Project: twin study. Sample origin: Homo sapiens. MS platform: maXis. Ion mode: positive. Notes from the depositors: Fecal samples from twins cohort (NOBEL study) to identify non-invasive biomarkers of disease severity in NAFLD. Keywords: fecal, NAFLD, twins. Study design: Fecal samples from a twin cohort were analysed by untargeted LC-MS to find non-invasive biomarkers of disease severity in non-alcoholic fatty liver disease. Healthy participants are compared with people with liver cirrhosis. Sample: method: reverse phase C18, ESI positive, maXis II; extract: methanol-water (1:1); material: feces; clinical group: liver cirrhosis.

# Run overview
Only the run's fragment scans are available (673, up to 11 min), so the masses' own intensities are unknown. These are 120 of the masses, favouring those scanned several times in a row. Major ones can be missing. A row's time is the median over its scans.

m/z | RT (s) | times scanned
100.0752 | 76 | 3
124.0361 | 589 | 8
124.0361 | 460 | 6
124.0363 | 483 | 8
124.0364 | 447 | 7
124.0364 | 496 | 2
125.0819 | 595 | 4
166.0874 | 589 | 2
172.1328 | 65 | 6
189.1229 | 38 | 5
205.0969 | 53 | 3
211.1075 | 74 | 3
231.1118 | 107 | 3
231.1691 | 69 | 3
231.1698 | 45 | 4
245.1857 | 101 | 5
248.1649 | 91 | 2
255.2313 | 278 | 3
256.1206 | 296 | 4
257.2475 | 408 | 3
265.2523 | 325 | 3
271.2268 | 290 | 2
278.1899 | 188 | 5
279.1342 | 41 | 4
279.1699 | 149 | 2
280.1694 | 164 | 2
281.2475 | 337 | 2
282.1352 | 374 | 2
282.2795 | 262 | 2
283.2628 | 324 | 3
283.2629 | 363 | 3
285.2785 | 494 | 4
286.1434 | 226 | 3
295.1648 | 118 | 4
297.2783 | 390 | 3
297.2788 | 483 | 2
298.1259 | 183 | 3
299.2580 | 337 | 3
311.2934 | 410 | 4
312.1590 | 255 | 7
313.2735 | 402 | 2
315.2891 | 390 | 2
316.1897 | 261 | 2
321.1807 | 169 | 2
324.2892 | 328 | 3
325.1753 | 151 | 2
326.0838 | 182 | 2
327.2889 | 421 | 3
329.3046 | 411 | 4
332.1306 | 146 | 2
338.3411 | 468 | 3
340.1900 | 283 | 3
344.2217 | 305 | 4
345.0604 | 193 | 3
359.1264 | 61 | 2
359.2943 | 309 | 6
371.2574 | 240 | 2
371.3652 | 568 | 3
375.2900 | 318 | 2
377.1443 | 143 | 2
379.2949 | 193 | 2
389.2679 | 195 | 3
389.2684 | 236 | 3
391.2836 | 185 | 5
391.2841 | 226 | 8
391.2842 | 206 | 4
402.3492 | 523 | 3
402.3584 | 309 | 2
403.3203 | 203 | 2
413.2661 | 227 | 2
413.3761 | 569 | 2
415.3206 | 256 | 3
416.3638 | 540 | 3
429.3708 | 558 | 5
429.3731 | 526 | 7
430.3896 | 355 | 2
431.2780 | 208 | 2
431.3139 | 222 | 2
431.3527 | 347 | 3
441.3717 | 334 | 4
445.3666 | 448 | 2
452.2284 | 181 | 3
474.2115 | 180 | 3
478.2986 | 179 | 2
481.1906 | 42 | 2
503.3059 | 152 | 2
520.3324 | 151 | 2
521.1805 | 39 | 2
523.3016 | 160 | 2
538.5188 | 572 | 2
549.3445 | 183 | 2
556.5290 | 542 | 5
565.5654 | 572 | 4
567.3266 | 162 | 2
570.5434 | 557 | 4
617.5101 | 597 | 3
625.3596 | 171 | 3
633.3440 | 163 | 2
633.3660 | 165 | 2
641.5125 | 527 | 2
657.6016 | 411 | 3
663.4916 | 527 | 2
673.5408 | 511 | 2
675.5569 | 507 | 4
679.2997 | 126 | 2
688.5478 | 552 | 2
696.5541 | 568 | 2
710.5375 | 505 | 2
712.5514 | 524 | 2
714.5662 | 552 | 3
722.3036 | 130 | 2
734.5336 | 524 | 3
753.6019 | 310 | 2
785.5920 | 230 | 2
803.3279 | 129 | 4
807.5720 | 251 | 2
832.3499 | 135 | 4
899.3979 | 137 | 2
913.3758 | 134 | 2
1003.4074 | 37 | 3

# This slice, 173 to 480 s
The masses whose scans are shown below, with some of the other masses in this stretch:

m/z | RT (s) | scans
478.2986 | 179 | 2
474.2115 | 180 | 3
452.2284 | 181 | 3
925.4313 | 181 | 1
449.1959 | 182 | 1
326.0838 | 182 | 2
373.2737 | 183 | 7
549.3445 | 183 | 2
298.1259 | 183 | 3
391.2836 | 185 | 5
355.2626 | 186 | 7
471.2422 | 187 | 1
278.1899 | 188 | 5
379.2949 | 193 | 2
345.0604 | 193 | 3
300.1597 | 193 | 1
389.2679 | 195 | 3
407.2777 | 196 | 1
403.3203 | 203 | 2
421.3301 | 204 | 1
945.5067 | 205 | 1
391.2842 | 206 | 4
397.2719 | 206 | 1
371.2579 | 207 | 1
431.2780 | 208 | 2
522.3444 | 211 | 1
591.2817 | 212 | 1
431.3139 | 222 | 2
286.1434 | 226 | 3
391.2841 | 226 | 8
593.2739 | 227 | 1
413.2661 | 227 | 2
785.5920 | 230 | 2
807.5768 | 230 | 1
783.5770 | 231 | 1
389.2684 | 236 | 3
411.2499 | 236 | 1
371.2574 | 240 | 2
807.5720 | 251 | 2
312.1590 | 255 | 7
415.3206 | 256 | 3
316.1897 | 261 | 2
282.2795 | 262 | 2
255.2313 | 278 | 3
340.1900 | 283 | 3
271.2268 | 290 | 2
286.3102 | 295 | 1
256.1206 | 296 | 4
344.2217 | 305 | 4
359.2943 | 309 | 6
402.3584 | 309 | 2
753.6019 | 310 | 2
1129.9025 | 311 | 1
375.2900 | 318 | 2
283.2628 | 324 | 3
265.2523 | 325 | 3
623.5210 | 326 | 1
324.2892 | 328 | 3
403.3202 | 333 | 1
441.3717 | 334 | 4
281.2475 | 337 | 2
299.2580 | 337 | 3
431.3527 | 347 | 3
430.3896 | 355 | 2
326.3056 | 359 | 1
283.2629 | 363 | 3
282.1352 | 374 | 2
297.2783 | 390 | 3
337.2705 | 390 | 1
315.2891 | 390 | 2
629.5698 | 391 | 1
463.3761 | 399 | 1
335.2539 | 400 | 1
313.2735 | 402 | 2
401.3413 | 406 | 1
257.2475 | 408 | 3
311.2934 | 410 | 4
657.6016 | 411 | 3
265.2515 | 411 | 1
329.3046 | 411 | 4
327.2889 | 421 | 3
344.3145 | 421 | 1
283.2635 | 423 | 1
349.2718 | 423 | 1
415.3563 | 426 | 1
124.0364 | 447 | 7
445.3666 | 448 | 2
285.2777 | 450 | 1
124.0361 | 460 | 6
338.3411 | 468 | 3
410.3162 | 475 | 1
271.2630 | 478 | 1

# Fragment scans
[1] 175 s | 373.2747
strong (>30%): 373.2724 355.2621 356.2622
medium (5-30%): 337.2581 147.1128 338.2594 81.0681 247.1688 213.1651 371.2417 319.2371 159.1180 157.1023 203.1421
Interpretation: Losses from the precursor: H2O to 355.2621. No formula scored well. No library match.

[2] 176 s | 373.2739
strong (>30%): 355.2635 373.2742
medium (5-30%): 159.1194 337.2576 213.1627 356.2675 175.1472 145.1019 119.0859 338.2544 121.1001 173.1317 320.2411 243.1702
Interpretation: Losses from the precursor: H2O to 355.2635. Low-mass fragments fit 173.1317 C13H17+, 121.1001 C9H13+. No formula scored well. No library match.

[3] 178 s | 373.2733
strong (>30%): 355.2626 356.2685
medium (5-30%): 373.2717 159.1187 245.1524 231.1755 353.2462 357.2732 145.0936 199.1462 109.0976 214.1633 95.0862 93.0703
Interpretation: Ion formula C24H37O3+; adduct and structure open.

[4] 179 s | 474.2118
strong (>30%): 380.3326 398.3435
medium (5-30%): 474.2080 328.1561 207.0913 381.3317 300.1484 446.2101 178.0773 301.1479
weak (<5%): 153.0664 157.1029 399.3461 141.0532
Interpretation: Tentative composition C24H29N5NaO4+. A better scan would help confirm this. Much of the strong signal is not assigned to this ion.

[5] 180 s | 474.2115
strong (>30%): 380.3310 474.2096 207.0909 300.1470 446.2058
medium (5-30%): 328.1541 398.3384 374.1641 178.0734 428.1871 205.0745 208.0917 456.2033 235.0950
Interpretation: Tentative composition C24H29N5NaO4+.

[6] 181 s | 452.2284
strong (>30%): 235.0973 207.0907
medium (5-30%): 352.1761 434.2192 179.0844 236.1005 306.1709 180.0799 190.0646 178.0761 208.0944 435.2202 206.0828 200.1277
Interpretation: Level 3: C24H29N5O4 | [M+H]+ | Valeryl-4-hydroxyvalsartan or isomer | CC(O)CCC(=O)N(Cc1ccc(-c2ccccc2-c2nn[nH]n2)cc1)C(C(=O)O)C(C)C.
Fragment ions:
306.1709: C20H22N2O+•
235.0973: C14H11N4+
207.0907: C14H11N2+
200.1277: C10H18NO3+
190.0646: C14H8N+
180.0799: C13H10N+
179.0844: C14H11+

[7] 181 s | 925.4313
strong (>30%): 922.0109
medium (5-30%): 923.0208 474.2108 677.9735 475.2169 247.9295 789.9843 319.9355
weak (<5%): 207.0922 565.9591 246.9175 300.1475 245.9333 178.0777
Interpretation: Appears at about the same time as scan 6, and together they fit one molecule, C24H29N5O4, as [M+H]+ there and [2M+Na]+ here. So this ion is probably C48H58N10NaO8+.

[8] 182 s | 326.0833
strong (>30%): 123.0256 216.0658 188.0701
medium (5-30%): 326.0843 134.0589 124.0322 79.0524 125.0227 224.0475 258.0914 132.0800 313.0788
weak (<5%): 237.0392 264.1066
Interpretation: Tentative composition C18H16NO3S+.
Fragment ions:
326.0843: C18H16NO3S+ precursor
188.0701: C11H10NO2+
134.0589: C8H8NO+
132.0800: C9H10N+
125.0227: C6H5O3+
123.0256: C7H7S+

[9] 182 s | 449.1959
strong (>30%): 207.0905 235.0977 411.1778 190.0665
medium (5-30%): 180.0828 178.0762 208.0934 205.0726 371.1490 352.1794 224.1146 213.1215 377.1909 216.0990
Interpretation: Losses from the precursor: C6H6 to 371.1490. No formula scored well. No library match.

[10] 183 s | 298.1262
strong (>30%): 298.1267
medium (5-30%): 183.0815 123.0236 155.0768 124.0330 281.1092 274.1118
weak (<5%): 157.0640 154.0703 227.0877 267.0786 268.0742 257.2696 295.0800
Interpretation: No formula scored well. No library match.

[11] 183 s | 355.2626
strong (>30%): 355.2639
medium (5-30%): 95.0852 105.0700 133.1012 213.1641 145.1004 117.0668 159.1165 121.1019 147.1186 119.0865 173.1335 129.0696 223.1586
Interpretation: Low-mass fragments fit 159.1165 C12H15+, 145.1004 C11H13+, 129.0696 C10H9+, 95.0852 C7H11+. No formula scored well. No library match.

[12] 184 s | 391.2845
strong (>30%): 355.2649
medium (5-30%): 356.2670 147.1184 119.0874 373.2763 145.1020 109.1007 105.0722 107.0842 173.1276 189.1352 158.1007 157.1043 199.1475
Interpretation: Tentative composition C24H39O4+.

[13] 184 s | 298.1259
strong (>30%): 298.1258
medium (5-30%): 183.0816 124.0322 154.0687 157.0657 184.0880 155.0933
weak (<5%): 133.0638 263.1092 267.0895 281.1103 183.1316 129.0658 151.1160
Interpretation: Ion formula C18H20NOS+; adduct and structure open. A better scan would help confirm this.

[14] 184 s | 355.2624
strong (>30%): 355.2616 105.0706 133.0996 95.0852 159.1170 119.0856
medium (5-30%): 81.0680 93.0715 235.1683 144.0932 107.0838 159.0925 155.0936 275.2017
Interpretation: Tentative composition C24H35O2+.

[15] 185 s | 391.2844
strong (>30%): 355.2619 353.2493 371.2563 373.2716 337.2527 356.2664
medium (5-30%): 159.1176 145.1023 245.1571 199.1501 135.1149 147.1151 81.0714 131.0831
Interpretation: Ion formula C24H39O4+; adduct and structure open. A better scan would help confirm this.

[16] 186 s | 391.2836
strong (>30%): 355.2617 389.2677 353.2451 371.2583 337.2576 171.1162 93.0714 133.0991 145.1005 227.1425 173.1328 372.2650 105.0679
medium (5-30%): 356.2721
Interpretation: Ion formula C24H39O4+; adduct and structure open.

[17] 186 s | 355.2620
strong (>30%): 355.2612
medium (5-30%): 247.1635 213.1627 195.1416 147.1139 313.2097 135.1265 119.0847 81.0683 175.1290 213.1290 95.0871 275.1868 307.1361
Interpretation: Ion formula C24H35O2+; adduct and structure open. A better scan would help confirm this.

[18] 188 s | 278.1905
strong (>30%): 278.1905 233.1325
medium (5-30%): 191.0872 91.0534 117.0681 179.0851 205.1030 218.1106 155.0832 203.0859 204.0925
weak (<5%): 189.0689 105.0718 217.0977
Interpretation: Tentative composition C20H24N+. A better scan would help confirm this.

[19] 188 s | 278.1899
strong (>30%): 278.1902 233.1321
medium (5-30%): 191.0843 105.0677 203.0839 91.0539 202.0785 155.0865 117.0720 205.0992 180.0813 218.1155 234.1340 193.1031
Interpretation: Ion formula C20H24N+; adduct and structure open.

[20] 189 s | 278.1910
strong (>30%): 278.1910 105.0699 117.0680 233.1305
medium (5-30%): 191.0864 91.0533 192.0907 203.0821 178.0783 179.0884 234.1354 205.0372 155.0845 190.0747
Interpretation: Low-mass fragments fit 155.0845 C12H11+, 105.0699 C8H9+. No formula scored well. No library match.

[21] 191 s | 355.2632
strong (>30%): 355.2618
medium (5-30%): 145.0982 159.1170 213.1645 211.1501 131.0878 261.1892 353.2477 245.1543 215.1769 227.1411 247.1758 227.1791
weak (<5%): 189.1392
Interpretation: Tentative composition C24H35O2+.

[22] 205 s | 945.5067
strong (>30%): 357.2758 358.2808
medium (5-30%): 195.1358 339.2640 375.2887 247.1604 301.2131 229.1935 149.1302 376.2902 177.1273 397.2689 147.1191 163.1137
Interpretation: Ion formula C48H81O14S2+; adduct and structure open. A better scan would help confirm this.

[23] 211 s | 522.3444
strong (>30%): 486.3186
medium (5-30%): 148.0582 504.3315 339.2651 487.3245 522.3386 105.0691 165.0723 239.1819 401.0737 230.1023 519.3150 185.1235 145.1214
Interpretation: Losses from the precursor: H2O to 504.3315. Low-mass fragments fit 145.1214 C8H17O2+, 105.0691 C8H9+. No formula scored well. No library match.

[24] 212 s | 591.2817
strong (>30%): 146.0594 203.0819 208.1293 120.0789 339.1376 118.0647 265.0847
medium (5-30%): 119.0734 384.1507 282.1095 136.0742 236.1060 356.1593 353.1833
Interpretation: Low-mass fragments fit 118.0647 C8H8N+. No formula scored well. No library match.

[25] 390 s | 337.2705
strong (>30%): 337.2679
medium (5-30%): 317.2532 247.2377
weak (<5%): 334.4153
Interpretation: Ion formula C19H38NaO3+; adduct and structure open. This ion alone may not settle the call.

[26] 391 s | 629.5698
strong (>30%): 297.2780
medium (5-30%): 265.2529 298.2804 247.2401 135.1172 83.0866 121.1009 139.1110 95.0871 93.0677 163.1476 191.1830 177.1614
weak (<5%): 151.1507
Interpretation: Ion formula C38H77O6+; adduct and structure open. A better scan would help confirm this.
Fragment ions:
297.2780: C19H37O2+
247.2401: C18H31+
163.1476: C12H19+
139.1110: C9H15O+
121.1009: C9H13+

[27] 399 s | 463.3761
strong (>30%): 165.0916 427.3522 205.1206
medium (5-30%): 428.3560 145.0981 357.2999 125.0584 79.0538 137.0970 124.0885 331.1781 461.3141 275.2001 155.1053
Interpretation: Tentative composition C29H51O4+. A better scan would help confirm this.

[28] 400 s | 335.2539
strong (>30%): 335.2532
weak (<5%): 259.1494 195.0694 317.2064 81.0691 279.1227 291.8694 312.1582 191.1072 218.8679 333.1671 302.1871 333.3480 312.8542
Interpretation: Tentative composition C19H36NaO3+. This ion alone may not settle the call.

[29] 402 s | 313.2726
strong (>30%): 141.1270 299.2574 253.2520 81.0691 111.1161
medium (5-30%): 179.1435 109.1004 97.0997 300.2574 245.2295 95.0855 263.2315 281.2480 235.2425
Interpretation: Tentative composition C19H37O3+.
Fragment ions:
299.2574: C18H35O3+ loss of CH2
253.2520: C17H33O+ loss of C2H4O2
141.1270: C9H17O+
111.1161: C8H15+
109.1004: C8H13+
95.0855: C7H11+
81.0691: C6H9+

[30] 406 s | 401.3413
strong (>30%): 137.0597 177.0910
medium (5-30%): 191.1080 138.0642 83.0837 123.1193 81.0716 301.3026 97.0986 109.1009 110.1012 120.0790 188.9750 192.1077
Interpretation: Likely formula C27H44O2 ([M+H]+, ion C27H45O2+).
Chance of each structure for C27H44O2 [M+H]+:
CC(=CCCC(C)CCCC1(C)CCc2cc(O)cc(C)c2O1)CCCC(C)C, p=23%
2,8-dimethyl-2-(4,8,12-trimethyltridecyl)chromen-6-ol, Cc1cc(O)cc2c1OC(C)(CCCC(C)CCCC(C)CCCC(C)C)C=C2, p=21%
CC(=CCCC1(C)CCc2cc(O)cc(C)c2O1)CCCC(C)CCCC(C)C, p=9%
CC(C)=CCCC(C)CCCC(C)CCCC1(C)CCc2cc(O)cc(C)c2O1, p=5%
2,8-dimethyl-2-(2,8,12-trimethyltridecyl)chromen-6-ol, Cc1cc(O)cc2c1OC(C)(CC(C)CCCCCC(C)CCCC(C)C)C=C2, p=4%
other, p=38%
Fragment ions:
177.0910: C11H13O2+
137.0597: C8H9O2+
109.1009: C8H13+

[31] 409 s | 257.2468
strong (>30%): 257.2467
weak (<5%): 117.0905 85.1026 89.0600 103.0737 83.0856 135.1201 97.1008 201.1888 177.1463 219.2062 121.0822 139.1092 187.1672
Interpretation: Ion formula C16H33O2+; adduct and structure open.

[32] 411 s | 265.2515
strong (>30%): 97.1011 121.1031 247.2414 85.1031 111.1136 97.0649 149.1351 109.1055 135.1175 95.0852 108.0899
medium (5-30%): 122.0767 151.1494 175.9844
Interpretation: Losses from the precursor: H2O to 247.2414. Low-mass fragments fit 97.1011 C7H13+, 95.0852 C7H11+. No formula scored well. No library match.

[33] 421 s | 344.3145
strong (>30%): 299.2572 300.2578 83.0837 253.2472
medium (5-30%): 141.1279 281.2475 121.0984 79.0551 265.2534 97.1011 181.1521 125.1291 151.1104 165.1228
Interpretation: Ion formula C20H42NO3+; adduct and structure open. A better scan would help confirm this.

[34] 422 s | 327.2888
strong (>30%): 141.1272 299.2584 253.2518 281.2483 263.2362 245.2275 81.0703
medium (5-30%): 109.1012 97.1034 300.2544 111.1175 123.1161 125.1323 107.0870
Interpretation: Tentative composition C20H39O3+. A better scan would help confirm this.
Fragment ions:
263.2362: C18H31O+
253.2518: C17H33O+ loss of C3H6O2
141.1272: C9H17O+
125.1323: C9H17+
123.1161: C9H15+
109.1012: C8H13+
81.0703: C6H9+

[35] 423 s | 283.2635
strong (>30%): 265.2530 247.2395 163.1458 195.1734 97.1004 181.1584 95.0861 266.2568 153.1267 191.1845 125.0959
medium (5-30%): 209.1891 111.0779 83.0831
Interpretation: Ion formula C18H35O2+; adduct and structure open. A better scan would help confirm this.

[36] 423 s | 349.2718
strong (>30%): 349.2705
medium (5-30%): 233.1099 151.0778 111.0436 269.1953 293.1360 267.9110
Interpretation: Tentative composition C20H38NaO3+. This ion alone may not settle the call.

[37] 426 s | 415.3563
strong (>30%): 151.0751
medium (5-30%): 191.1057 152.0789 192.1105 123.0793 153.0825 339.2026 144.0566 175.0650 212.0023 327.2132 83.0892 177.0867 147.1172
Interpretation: Tentative composition C28H47O2+. A better scan would help confirm this.
Chance of each structure for C28H46O2 [M+H]+:
dehydro-gamma-tocopherol, Cc1c(O)cc2c(c1C)OC(C)(CCCC(C)CCCC(C)CCCC(C)C)C=C2, p=10%
CC(=CCCC1(C)CCc2cc(O)c(C)c(C)c2O1)CCCC(C)CCCC(C)C, p=6%
CC(C)=CCCC(C)CCCC(C)CCCC1(C)CCc2cc(O)c(C)c(C)c2O1, p=6%
CC(=CCCC(C)CCCC1(C)CCc2c(C)c(O)cc(C)c2O1)CCCC(C)C, p=4%
CC(=CCCC(C)CCCC1(C)CCc2cc(O)c(C)c(C)c2O1)CCCC(C)C, p=4%
other, p=70%
Fragment ions:
191.1057: C12H15O2+
151.0751: C9H11O2+
123.0793: C8H11O+

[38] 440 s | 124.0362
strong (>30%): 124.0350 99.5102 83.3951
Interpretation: Reads as inorganic or metal-containing ion. A better scan would help confirm this.

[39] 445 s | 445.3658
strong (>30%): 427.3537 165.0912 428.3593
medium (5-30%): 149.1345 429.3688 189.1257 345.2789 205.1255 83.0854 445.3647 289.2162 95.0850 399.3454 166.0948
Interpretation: Tentative composition C29H49O3+.

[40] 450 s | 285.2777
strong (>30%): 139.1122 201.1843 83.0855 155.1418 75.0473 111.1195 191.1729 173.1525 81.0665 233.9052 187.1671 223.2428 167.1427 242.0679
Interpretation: Low-mass fragments fit 173.1525 C10H21O2+, 155.1418 C10H19O+, 83.0855 C6H11+. No formula scored well. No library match.

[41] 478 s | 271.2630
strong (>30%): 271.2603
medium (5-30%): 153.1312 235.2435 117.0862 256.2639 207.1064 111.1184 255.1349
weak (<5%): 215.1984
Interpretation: Ion formula C17H35O2+; adduct and structure open. A better scan would help confirm this.

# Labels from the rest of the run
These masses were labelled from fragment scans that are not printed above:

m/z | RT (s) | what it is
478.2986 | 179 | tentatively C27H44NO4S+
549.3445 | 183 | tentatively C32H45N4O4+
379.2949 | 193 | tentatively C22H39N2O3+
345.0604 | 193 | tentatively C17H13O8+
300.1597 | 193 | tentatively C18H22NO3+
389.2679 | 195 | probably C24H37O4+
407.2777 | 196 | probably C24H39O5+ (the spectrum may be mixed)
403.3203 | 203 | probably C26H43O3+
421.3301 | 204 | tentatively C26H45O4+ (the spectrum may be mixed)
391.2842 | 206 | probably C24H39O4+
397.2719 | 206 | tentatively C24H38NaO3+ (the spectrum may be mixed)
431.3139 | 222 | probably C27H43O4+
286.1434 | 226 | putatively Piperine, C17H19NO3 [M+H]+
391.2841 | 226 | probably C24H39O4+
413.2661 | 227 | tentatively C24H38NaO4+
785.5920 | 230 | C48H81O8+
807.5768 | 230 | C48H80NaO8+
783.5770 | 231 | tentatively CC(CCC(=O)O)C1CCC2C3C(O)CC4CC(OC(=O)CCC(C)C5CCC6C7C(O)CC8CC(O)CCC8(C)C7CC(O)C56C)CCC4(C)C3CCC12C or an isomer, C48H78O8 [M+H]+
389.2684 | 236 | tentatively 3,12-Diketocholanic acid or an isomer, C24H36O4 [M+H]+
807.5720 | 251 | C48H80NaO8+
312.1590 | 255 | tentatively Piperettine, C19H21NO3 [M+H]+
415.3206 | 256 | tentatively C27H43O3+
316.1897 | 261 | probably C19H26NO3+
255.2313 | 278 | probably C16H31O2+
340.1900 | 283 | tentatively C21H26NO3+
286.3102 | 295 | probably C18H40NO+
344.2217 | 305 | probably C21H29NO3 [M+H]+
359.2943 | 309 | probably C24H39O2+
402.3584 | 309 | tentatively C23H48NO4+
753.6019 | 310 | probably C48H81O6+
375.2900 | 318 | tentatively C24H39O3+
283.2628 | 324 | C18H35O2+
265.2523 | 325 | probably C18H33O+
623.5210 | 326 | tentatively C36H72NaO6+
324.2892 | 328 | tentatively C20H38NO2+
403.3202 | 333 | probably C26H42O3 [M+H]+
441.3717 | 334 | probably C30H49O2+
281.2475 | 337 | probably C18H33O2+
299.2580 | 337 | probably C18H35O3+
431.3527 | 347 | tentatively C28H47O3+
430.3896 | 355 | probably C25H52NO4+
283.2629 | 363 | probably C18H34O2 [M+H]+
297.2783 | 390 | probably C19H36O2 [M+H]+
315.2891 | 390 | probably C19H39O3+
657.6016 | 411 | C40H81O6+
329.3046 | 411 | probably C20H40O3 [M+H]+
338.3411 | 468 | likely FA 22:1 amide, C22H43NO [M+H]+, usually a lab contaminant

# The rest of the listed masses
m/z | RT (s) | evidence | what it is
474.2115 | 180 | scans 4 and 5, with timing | probably [M+Na]+ of the molecule that gives 452.2284 (tentatively Valeryl-4-hydroxyvalsartan or an isomer)
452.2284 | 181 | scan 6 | tentatively Valeryl-4-hydroxyvalsartan or an isomer, C24H29N5O4 [M+H]+
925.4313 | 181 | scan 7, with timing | probably [2M+Na]+ of the molecule that gives 452.2284 (tentatively Valeryl-4-hydroxyvalsartan or an isomer)
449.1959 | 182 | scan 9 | unknown
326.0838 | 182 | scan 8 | tentatively C18H16NO3S+
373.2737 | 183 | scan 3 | probably C24H37O3+
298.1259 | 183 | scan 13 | probably C18H20NOS+
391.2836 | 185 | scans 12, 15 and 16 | tentatively C24H39O4+
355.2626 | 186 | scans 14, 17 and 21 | tentatively C24H35O2+
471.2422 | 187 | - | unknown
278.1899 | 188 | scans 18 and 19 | tentatively C20H24N+
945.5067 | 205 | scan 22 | probably C48H81O14S2+
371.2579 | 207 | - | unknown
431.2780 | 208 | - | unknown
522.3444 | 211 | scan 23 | unknown
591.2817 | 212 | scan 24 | unknown
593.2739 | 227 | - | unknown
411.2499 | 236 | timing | probably [M+Na]+ of the molecule that gives 389.2684 (tentatively 3,12-Diketocholanic acid or an isomer)
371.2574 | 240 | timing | probably [M+H-H2O]+ of the molecule that gives 389.2684 (tentatively 3,12-Diketocholanic acid or an isomer)
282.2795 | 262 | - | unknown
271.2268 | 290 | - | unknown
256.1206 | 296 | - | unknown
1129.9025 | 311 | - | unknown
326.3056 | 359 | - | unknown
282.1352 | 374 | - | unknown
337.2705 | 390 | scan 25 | probably C19H38NaO3+
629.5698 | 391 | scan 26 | probably C38H77O6+
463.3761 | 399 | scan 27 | tentatively C29H51O4+
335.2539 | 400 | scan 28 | tentatively C19H36NaO3+
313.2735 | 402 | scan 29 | tentatively C19H37O3+
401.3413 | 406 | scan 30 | probably C27H44O2 [M+H]+
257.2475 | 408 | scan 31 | probably C16H33O2+
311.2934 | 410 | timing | probably [M+H-H2O]+ of the molecule that gives 329.3046 (C20H40O3)
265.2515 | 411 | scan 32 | unknown
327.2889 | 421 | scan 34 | tentatively C20H39O3+
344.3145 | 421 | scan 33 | probably C20H42NO3+
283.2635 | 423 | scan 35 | probably C18H35O2+
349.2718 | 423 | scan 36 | tentatively C20H38NaO3+
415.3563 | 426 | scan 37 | tentatively C28H47O2+
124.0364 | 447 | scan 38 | probably an inorganic or metal-containing ion
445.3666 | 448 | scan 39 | tentatively C29H49O3+
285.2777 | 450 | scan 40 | unknown
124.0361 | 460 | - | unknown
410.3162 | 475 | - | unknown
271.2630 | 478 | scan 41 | probably C17H35O2+

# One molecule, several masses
- At 181 s, 3 masses probably come from one molecule, tentatively Valeryl-4-hydroxyvalsartan or an isomer (C24H29N5O4): 452.2284 [M+H]+, 474.2115 [M+Na]+ and 925.4313 [2M+Na]+.
- At 236 s, 3 masses probably come from one molecule, tentatively 3,12-Diketocholanic acid or an isomer (C24H36O4): 389.2684 [M+H]+, 411.2499 [M+Na]+ and 371.2574 [M+H-H2O]+.
- At 411 s, 2 masses probably come from one molecule, C20H40O3: 329.3046 [M+H]+ and 311.2934 [M+H-H2O]+.